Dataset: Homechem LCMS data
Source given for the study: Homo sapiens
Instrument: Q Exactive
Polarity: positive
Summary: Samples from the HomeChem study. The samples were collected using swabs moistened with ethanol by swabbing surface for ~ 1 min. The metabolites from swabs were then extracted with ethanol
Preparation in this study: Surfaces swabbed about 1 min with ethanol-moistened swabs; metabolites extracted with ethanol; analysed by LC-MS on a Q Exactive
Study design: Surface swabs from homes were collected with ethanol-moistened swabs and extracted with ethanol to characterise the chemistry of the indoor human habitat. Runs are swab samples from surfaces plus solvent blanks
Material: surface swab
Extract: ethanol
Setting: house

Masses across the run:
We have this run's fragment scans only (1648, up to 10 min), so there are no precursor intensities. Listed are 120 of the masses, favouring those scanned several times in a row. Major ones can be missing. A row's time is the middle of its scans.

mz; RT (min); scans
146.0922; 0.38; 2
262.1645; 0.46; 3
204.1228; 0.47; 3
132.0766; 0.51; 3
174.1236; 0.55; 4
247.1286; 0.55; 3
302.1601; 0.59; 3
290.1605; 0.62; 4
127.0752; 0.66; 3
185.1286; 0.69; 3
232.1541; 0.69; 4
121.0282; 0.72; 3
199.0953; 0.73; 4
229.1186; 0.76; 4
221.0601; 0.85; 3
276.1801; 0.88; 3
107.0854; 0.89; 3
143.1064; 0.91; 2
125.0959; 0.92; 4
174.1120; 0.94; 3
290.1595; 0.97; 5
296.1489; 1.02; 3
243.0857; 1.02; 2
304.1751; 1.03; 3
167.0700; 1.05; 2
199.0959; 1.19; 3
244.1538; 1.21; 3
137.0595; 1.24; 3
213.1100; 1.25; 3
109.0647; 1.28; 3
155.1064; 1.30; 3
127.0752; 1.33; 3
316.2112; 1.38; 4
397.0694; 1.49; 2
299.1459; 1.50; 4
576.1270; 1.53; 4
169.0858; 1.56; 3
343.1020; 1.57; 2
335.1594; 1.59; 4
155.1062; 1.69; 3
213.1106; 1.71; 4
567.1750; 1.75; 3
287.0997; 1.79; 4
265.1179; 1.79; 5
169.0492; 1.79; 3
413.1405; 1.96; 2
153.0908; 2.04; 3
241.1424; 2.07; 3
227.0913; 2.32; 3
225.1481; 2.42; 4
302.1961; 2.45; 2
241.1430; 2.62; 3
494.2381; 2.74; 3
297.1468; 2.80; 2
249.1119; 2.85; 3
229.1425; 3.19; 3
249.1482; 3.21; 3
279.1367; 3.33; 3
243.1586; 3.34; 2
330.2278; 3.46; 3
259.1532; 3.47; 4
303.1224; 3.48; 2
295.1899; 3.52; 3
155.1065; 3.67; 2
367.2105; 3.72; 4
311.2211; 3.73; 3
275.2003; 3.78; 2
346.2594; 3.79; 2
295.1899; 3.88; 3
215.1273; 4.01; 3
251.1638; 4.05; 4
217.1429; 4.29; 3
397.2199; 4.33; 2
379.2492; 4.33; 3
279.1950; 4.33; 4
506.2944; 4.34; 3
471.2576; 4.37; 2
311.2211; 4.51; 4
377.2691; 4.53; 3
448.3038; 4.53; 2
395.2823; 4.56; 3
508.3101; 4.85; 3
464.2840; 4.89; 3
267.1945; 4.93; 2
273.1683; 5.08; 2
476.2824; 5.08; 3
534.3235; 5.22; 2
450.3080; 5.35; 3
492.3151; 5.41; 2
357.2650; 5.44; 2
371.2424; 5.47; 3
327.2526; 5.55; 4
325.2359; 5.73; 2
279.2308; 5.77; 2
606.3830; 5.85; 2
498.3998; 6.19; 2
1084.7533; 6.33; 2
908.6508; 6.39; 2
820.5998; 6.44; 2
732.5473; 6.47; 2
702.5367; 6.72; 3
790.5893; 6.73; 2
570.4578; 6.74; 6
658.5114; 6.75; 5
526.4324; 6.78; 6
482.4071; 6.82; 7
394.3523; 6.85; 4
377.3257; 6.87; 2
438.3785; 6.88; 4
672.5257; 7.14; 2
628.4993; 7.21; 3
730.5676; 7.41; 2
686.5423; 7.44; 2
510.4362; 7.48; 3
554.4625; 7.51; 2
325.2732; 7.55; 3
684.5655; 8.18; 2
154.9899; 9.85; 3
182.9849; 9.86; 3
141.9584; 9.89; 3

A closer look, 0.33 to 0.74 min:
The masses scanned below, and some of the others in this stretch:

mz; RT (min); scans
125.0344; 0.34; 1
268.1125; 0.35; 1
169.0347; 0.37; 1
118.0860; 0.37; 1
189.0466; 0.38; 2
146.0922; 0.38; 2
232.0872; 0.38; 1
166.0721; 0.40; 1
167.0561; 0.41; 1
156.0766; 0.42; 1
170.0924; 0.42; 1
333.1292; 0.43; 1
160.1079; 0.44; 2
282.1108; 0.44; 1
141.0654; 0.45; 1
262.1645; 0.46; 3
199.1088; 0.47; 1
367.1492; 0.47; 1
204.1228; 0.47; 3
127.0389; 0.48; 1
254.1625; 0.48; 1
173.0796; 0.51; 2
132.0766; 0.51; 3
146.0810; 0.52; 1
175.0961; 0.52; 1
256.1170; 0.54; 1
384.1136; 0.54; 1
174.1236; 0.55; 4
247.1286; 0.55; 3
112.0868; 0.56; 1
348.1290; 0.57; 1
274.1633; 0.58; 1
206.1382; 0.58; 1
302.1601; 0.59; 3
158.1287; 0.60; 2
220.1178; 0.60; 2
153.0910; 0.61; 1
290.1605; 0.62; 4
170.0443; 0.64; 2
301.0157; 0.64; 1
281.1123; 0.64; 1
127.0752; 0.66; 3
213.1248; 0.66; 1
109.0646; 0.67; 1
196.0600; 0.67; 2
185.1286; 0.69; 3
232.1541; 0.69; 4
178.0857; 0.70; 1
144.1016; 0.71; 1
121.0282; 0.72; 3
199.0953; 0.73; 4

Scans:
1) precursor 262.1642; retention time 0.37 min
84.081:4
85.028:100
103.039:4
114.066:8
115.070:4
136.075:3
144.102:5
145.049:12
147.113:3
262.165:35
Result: CAR 5:0;O, C12H23NO5, [M+H]+; acylcarnitine by its class-specific fragments.
Fragment ions: m/z 84.081 C5H10N+; m/z 85.028 C4H5O2+; m/z 144.102 C7H14NO2+; m/z 145.049 C6H9O4+; m/z 262.165 C12H24NO5+ (precursor)

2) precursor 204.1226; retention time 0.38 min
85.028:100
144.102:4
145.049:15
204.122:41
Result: The ion is C9H18NO4+. Class: Carboxylic acids and derivatives.
Fragment ions: m/z 85.028 C4H5O2+; m/z 145.049 C6H9O4+ (loss of C3H9N); m/z 204.122 C9H18NO4+ (precursor)

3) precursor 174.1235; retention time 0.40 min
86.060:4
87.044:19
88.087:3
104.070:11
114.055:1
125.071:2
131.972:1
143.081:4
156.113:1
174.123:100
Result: Ion C7H16N3O2+, likely [M+H]+ of C7H15N3O2; structure open. Class: Carboxylic acids and derivatives.
Fragment ions: m/z 86.060 C4H8NO+ (loss of C3H8N2O); m/z 87.044 C4H7O2+ (loss of C3H9N3); m/z 88.087 C3H10N3+ (loss of C4H6O2); m/z 104.070 C4H10NO2+ (loss of C3H6N2); m/z 114.055 C5H8NO2+ (loss of C2H8N2); m/z 125.071 C6H9N2O+; m/z 143.081 C6H11N2O2+ (loss of CH5N); m/z 174.123 C7H16N3O2+ (precursor)
Chance of each structure for C7H15N3O2 [M+H]+: CN=C(NC)NCCCC(=O)O (in silico): 0.23; none of these: 0.77

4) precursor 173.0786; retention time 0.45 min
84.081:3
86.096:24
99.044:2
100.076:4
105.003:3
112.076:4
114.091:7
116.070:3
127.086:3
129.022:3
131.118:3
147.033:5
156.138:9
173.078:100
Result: Fragments with one fitting formula: 127.086 C6H11N2O+, 116.070 C5H10NO2+, 100.076 C5H10NO+, 99.044 C5H7O2+. Formula: undetermined. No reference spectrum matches.

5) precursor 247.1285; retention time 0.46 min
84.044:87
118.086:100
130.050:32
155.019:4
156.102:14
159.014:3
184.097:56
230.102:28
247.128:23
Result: Likely gamma-glutamylvaline, CC(C)C(NC(=O)CCC(N)C(=O)O)C(=O)O (C10H18N2O5, [M+H]+). Class: Carboxylic acids and derivatives.
Fragment ions: m/z 84.044 C4H6NO+; m/z 118.086 C5H12NO2+; m/z 130.050 C5H8NO3+; m/z 156.102 C8H14NO2+ (loss of C2H5NO3); m/z 184.097 C9H14NO3+ (loss of CH5NO2); m/z 230.102 C10H16NO5+ (loss of NH3); m/z 247.128 C10H19N2O5+ (precursor)
Chance of each structure for C10H18N2O5 [M+H]+: gamma-glutamylvaline, CC(C)C(NC(=O)CCC(N)C(=O)O)C(=O)O: 0.72; 2-amino-5-[[(1S)-1-carboxybutyl]amino]-5-oxopentanoic acid, CCCC(NC(=O)CCC(N)C(=O)O)C(=O)O: 0.08; none of these: 0.20

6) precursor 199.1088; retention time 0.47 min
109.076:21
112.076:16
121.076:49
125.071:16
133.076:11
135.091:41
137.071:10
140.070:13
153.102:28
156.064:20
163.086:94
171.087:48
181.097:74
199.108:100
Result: Fragments with one fitting formula: 153.102 C8H13N2O+, 140.070 C7H10NO2+, 137.071 C7H9N2O+, 135.091 C8H11N2+, 133.076 C8H9N2+, 125.071 C6H9N2O+, 121.076 C7H9N2+, 112.076 C6H10NO+, 109.076 C6H9N2+. Formula: undetermined. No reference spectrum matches.

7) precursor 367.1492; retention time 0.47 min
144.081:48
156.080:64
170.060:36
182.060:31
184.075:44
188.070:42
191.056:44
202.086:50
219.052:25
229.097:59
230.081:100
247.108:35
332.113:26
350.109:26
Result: Mass differences fit H2O + NH3 to 332.113. Tentative formulas, best first: C17H23N2O7+, score 0.87. If right, neutral C17H22N2O7, [M+H]+. Under C17H23N2O7+: assigned ions: 332.113 C17H18NO6+, 247.108 C13H15N2O3+, 230.081 C13H12NO3+, 229.097 C13H13N2O2+, 202.086 C12H12NO2+, 188.070 C11H10NO2+, 184.075 C12H10NO+, 182.060 C12H8NO+, 170.060 C11H8NO+, 156.080 C11H10N+, 144.081 C10H10N+. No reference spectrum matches.

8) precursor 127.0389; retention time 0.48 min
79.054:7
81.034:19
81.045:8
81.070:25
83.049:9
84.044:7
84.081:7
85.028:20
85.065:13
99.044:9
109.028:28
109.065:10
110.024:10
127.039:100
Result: Mass differences fit H2O to 109.028, C2H2O to 85.028, CO2 to 83.049, CH2O2 to 81.034. Fragments with one fitting formula: 109.028 C6H5O2+, 99.044 C5H7O2+, 85.028 C4H5O2+, 83.049 C5H7O+, 81.045 C4H5N2+, 81.034 C5H5O+, 79.054 C6H7+. Formula: undetermined. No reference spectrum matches.

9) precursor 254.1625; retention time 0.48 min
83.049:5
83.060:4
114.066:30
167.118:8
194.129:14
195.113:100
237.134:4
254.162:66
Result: Fragments with one fitting formula: 167.118 C9H15N2O+, 114.066 C4H8N3O+. Formula: undetermined. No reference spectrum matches.

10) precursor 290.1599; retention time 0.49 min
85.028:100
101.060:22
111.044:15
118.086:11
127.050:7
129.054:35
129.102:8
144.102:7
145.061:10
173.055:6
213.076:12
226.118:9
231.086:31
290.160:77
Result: Level 3: CAR 6:1;O2 | C13H23NO6 | [M+H]+.
Fragment ions: m/z 85.028 C4H5O2+; m/z 101.060 C5H9O2+; m/z 111.044 C6H7O2+; m/z 118.086 C5H12NO2+; m/z 129.054 C6H9O3+; m/z 144.102 C7H14NO2+; m/z 213.076 C10H13O5+; m/z 231.086 C10H15O6+ (loss of C3H9N); m/z 290.160 C13H24NO6+ (precursor)

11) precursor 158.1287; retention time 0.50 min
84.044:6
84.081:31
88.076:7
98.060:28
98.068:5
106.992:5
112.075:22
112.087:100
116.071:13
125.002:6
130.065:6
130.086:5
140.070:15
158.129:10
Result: Ion C7H16N3O+, likely [M+H]+ of C7H15N3O; structure open.
Fragment ions: m/z 84.044 C4H6NO+ (loss of C3H10N2); m/z 84.081 C5H10N+ (loss of C2H6N2O); m/z 88.076 C4H10NO+ (loss of C3H6N2); m/z 98.060 C5H8NO+ (loss of C2H8N2); m/z 112.075 C6H10NO+ (loss of CH6N2); m/z 112.087 C5H10N3+ (loss of C2H6O); m/z 158.129 C7H16N3O+ (precursor)

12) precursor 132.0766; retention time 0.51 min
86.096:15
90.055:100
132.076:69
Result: The ion is C4H10N3O2+. Class: Carboxylic acids and derivatives.
Fragment ions: m/z 90.055 C3H8NO2+ (loss of CH2N2); m/z 132.076 C4H10N3O2+ (precursor)

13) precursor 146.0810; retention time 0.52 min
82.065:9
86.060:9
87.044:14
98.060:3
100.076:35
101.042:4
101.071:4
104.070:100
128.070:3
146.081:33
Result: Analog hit: 4-hydroxyproline | O=C(O)C1CC(O)CN1 | [M+H]+ | delta +14.0157 | +CH2. That gives C6H11NO3 ([M+H]+). Likely change: one more CH2 (methylated form or homolog). Treat the relationship as a lead only.
Fragment ions: m/z 82.065 C5H8N+ (loss of CH2O2 + H2O); m/z 86.060 C4H8NO+ (loss of C2H4O2); m/z 87.044 C4H7O2+ (loss of C2H5NO); m/z 100.076 C5H10NO+ (loss of CH2O2); m/z 104.070 C4H10NO2+ (loss of C2H2O); m/z 128.070 C6H10NO2+ (loss of H2O); m/z 146.081 C6H12NO3+ (precursor)

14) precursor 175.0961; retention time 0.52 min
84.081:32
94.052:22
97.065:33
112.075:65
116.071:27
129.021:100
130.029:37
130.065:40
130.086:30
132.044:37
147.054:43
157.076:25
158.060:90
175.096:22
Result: Fragments with one fitting formula: 130.086 C6H12NO2+, 130.065 C9H8N+, 116.071 C5H10NO2+, 112.075 C6H10NO+, 97.065 C6H9O+, 84.081 C5H10N+. Formula: undetermined. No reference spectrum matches.

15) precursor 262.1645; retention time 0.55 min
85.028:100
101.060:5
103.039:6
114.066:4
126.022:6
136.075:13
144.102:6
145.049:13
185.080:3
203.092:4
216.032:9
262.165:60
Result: Lipid: CAR 5:0;O (C12H23NO5, [M+H]+).
Fragment ions: m/z 85.028 C4H5O2+; m/z 101.060 C5H9O2+; m/z 103.039 C4H7O3+; m/z 136.075 C8H10NO+; m/z 144.102 C7H14NO2+; m/z 145.049 C6H9O4+; m/z 203.092 C9H15O5+ (loss of C3H9N); m/z 262.165 C12H24NO5+ (precursor)

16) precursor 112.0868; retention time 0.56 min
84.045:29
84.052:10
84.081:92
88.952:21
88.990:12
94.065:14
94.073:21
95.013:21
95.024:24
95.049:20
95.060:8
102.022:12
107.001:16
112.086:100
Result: Ion C5H10N3+, likely [M+H]+ of C5H9N3; structure open.

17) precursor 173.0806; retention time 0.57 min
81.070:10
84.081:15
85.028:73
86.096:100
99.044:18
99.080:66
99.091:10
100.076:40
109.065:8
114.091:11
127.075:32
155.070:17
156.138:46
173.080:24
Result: Mass differences fit H2O to 155.070, CH2O2 to 127.075, C2H2O3 to 99.080. Fragments with one fitting formula: 155.070 C8H11O3+, 127.075 C7H11O2+, 109.065 C7H9O+, 100.076 C5H10NO+, 99.091 C5H11N2+, 99.080 C6H11O+, 99.044 C5H7O2+, 85.028 C4H5O2+, 81.070 C6H9+. Formula: undetermined. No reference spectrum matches.

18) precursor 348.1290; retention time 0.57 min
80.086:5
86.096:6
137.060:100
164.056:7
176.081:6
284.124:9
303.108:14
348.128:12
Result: Mass differences fit CH3NO to 303.108. Tentative formulas, best first: C14H22NO9+, score 0.63. Under C14H22NO9+: fragment formulas: 303.108 C13H19O8+, 164.056 C5H10NO5+, 137.060 C8H9O2+. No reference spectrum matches.

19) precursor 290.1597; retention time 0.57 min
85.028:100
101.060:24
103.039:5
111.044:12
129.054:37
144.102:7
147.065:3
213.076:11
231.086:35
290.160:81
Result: The ion is C13H24NO6+. Class: Fatty Acyls.
Fragment ions: m/z 85.028 C4H5O2+; m/z 101.060 C5H9O2+; m/z 103.039 C4H7O3+; m/z 111.044 C6H7O2+; m/z 129.054 C6H9O3+; m/z 144.102 C7H14NO2+; m/z 213.076 C10H13O5+; m/z 231.086 C10H15O6+ (loss of C3H9N); m/z 290.160 C13H24NO6+ (precursor)

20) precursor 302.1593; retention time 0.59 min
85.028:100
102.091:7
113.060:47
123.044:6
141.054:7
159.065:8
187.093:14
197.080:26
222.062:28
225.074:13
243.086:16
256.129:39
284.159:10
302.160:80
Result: Level 3: CAR 7:2;O2 | C14H23NO6 | [M+H]+.
Fragment ions: m/z 85.028 C4H5O2+; m/z 102.091 C5H12NO+; m/z 113.060 C6H9O2+; m/z 123.044 C7H7O2+; m/z 141.054 C7H9O3+; m/z 159.065 C7H11O4+; m/z 197.080 C10H13O4+; m/z 225.074 C11H13O5+; m/z 243.086 C11H15O6+ (loss of C3H9N); m/z 302.160 C14H24NO6+ (precursor)

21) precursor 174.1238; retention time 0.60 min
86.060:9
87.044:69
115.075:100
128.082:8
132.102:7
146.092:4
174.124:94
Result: Ion C7H16N3O2+, likely [M+H]+ of C7H15N3O2; structure open. Class: Carboxylic acids and derivatives.
Fragment ions: m/z 86.060 C4H8NO+ (loss of C3H8N2O); m/z 87.044 C4H7O2+ (loss of C3H9N3); m/z 115.075 C6H11O2+ (loss of CH5N3); m/z 128.082 C5H10N3O+ (loss of C2H6O); m/z 132.102 C6H14NO2+ (loss of CH2N2); m/z 174.124 C7H16N3O2+ (precursor)
Chance of each structure for C7H15N3O2 [M+H]+: ethyl 4-(diaminomethylideneamino)butanoate, CCOC(=O)CCCNC(=N)N (in silico): 0.17; none of these: 0.83

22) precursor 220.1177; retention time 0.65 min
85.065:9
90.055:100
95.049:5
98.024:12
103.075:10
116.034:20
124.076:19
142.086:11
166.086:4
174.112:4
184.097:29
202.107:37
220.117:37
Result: [M+H]+, C9H17NO5, CC(C)(CO)C(O)C(=O)NCCC(=O)O, pantothenic acid [level 2]. Compound class: Organic oxygen compounds > Organooxygen compounds.
Fragment ions: m/z 85.065 C5H9O+; m/z 90.055 C3H8NO2+; m/z 95.049 C6H7O+; m/z 98.024 C4H4NO2+; m/z 103.075 C5H11O2+; m/z 116.034 C4H6NO3+; m/z 124.076 C7H10NO+; m/z 142.086 C7H12NO2+ (loss of C2H6O3); m/z 166.086 C9H12NO2+ (loss of 3 H2O); m/z 174.112 C8H16NO3+ (loss of CH2O2); m/z 184.097 C9H14NO3+ (loss of 2 H2O); m/z 202.107 C9H16NO4+ (loss of H2O); m/z 220.117 C9H18NO5+ (precursor)

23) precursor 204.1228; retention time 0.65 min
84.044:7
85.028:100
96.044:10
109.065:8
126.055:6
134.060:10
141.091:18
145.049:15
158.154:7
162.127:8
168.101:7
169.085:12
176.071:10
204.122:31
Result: The ion is C9H18NO4+.
Fragment ions: m/z 84.044 C4H6NO+; m/z 85.028 C4H5O2+; m/z 96.044 C5H6NO+; m/z 109.065 C7H9O+; m/z 126.055 C6H8NO2+; m/z 134.060 C8H8NO+; m/z 141.091 C8H13O2+ (loss of CH5NO2); m/z 145.049 C6H9O4+ (loss of C3H9N); m/z 168.101 C9H14NO2+ (loss of 2 H2O); m/z 169.085 C9H13O3+ (loss of H2O + NH3); m/z 204.122 C9H18NO4+ (precursor)

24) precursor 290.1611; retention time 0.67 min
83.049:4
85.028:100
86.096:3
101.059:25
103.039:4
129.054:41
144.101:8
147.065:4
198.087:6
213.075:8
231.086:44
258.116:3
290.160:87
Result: The ion is C13H24NO6+.
Fragment ions: m/z 85.028 C4H5O2+; m/z 101.059 C5H9O2+; m/z 103.039 C4H7O3+; m/z 129.054 C6H9O3+; m/z 144.101 C7H14NO2+; m/z 147.065 C6H11O4+; m/z 213.075 C10H13O5+; m/z 231.086 C10H15O6+ (loss of C3H9N); m/z 290.160 C13H24NO6+ (precursor)

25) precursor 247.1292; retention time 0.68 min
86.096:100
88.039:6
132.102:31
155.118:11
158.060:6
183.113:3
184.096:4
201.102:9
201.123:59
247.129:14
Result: Ion C10H19N2O5+, likely [M+H]+ of C10H18N2O5; structure open.
Fragment ions: m/z 86.096 C5H12N+; m/z 88.039 C3H6NO2+; m/z 132.102 C6H14NO2+; m/z 155.118 C8H15N2O+ (loss of C2H4O4); m/z 158.060 C10H8NO+; m/z 184.096 C9H14NO3+ (loss of CH5NO2); m/z 201.123 C9H17N2O3+ (loss of CH2O2); m/z 247.129 C10H19N2O5+ (precursor)
Chance of each structure for C10H18N2O5 [M+H]+: beta-Aspartylleucine, CC(C)CC(NC(=O)CC(N)C(=O)O)C(=O)O: 0.43; Asp-Ile, CCC(C)C(NC(=O)C(N)CC(=O)O)C(=O)O: 0.03; none of these: 0.54

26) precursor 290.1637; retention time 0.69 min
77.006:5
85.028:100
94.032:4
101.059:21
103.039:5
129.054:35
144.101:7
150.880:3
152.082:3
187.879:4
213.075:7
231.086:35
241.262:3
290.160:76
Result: Fragments with one fitting formula: 101.059 C5H9O2+, 85.028 C4H5O2+. Formula: undetermined. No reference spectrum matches.

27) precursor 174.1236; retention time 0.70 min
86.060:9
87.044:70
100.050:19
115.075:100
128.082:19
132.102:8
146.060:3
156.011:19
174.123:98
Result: Ion C7H16N3O2+, likely [M+H]+ of C7H15N3O2; structure open. Class: Carboxylic acids and derivatives.
Fragment ions: m/z 86.060 C4H8NO+ (loss of C3H8N2O); m/z 87.044 C4H7O2+ (loss of C3H9N3); m/z 100.050 C3H6N3O+ (loss of C4H10O); m/z 115.075 C6H11O2+ (loss of CH5N3); m/z 128.082 C5H10N3O+ (loss of C2H6O); m/z 132.102 C6H14NO2+ (loss of CH2N2); m/z 174.123 C7H16N3O2+ (precursor)
Chance of each structure for C7H15N3O2 [M+H]+: ethyl 4-(diaminomethylideneamino)butanoate, CCOC(=O)CCCNC(=N)N (in silico): 0.17; none of these: 0.83

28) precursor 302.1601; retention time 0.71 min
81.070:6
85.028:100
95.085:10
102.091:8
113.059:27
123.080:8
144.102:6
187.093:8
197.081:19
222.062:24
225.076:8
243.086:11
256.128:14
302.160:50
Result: [M+H]+ of CAR 7:2;O2, C14H23NO6 (rule-based lipid annotation).
Fragment ions: m/z 81.070 C6H9+; m/z 85.028 C4H5O2+; m/z 95.085 C7H11+; m/z 102.091 C5H12NO+; m/z 113.059 C6H9O2+; m/z 123.080 C8H11O+; m/z 144.102 C7H14NO2+; m/z 197.081 C10H13O4+; m/z 225.076 C11H13O5+; m/z 243.086 C11H15O6+ (loss of C3H9N); m/z 302.160 C14H24NO6+ (precursor)

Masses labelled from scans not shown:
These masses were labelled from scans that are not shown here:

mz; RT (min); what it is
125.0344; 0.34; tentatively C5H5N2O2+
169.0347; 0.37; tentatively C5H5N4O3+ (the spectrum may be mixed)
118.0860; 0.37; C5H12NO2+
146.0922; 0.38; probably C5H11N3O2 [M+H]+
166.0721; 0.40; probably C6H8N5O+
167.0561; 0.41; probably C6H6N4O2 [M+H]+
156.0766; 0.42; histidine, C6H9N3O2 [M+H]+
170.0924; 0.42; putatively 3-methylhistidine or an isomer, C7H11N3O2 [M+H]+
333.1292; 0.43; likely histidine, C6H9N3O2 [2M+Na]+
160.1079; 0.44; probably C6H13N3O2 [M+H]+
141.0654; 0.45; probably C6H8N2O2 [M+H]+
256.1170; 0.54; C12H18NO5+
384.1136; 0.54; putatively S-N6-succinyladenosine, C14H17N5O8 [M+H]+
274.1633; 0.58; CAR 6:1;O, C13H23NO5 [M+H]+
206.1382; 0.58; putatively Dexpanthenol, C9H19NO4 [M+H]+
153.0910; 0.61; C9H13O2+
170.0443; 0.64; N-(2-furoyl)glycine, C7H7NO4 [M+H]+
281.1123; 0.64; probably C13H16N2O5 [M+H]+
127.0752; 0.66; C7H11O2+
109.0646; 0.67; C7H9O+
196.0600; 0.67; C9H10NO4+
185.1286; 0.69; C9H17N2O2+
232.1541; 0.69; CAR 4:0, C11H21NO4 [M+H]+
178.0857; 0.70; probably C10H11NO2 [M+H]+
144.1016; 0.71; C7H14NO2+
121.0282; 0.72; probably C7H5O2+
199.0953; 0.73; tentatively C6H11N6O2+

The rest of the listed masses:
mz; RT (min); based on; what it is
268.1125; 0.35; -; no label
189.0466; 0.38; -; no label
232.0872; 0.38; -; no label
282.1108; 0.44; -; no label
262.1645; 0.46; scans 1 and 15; CAR 5:0;O, C12H23NO5 [M+H]+
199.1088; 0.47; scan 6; no label
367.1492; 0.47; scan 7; no label
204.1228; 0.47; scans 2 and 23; C9H18NO4+
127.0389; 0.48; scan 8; no label
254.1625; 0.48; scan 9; no label
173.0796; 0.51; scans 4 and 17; no label
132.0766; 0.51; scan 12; C4H10N3O2+
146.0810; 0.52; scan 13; probably C6H11NO3 [M+H]+
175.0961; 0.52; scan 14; no label
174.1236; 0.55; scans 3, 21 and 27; probably C7H15N3O2 [M+H]+
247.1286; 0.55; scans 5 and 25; likely gamma-glutamylvaline, C10H18N2O5 [M+H]+
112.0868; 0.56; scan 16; probably C5H9N3 [M+H]+
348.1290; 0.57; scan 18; no label
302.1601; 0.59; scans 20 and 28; CAR 7:2;O2, C14H23NO6 [M+H]+
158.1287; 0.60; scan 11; probably C7H15N3O [M+H]+
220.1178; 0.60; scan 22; putatively pantothenic acid, C9H17NO5 [M+H]+
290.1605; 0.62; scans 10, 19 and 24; CAR 6:1;O2, C13H23NO6 [M+H]+
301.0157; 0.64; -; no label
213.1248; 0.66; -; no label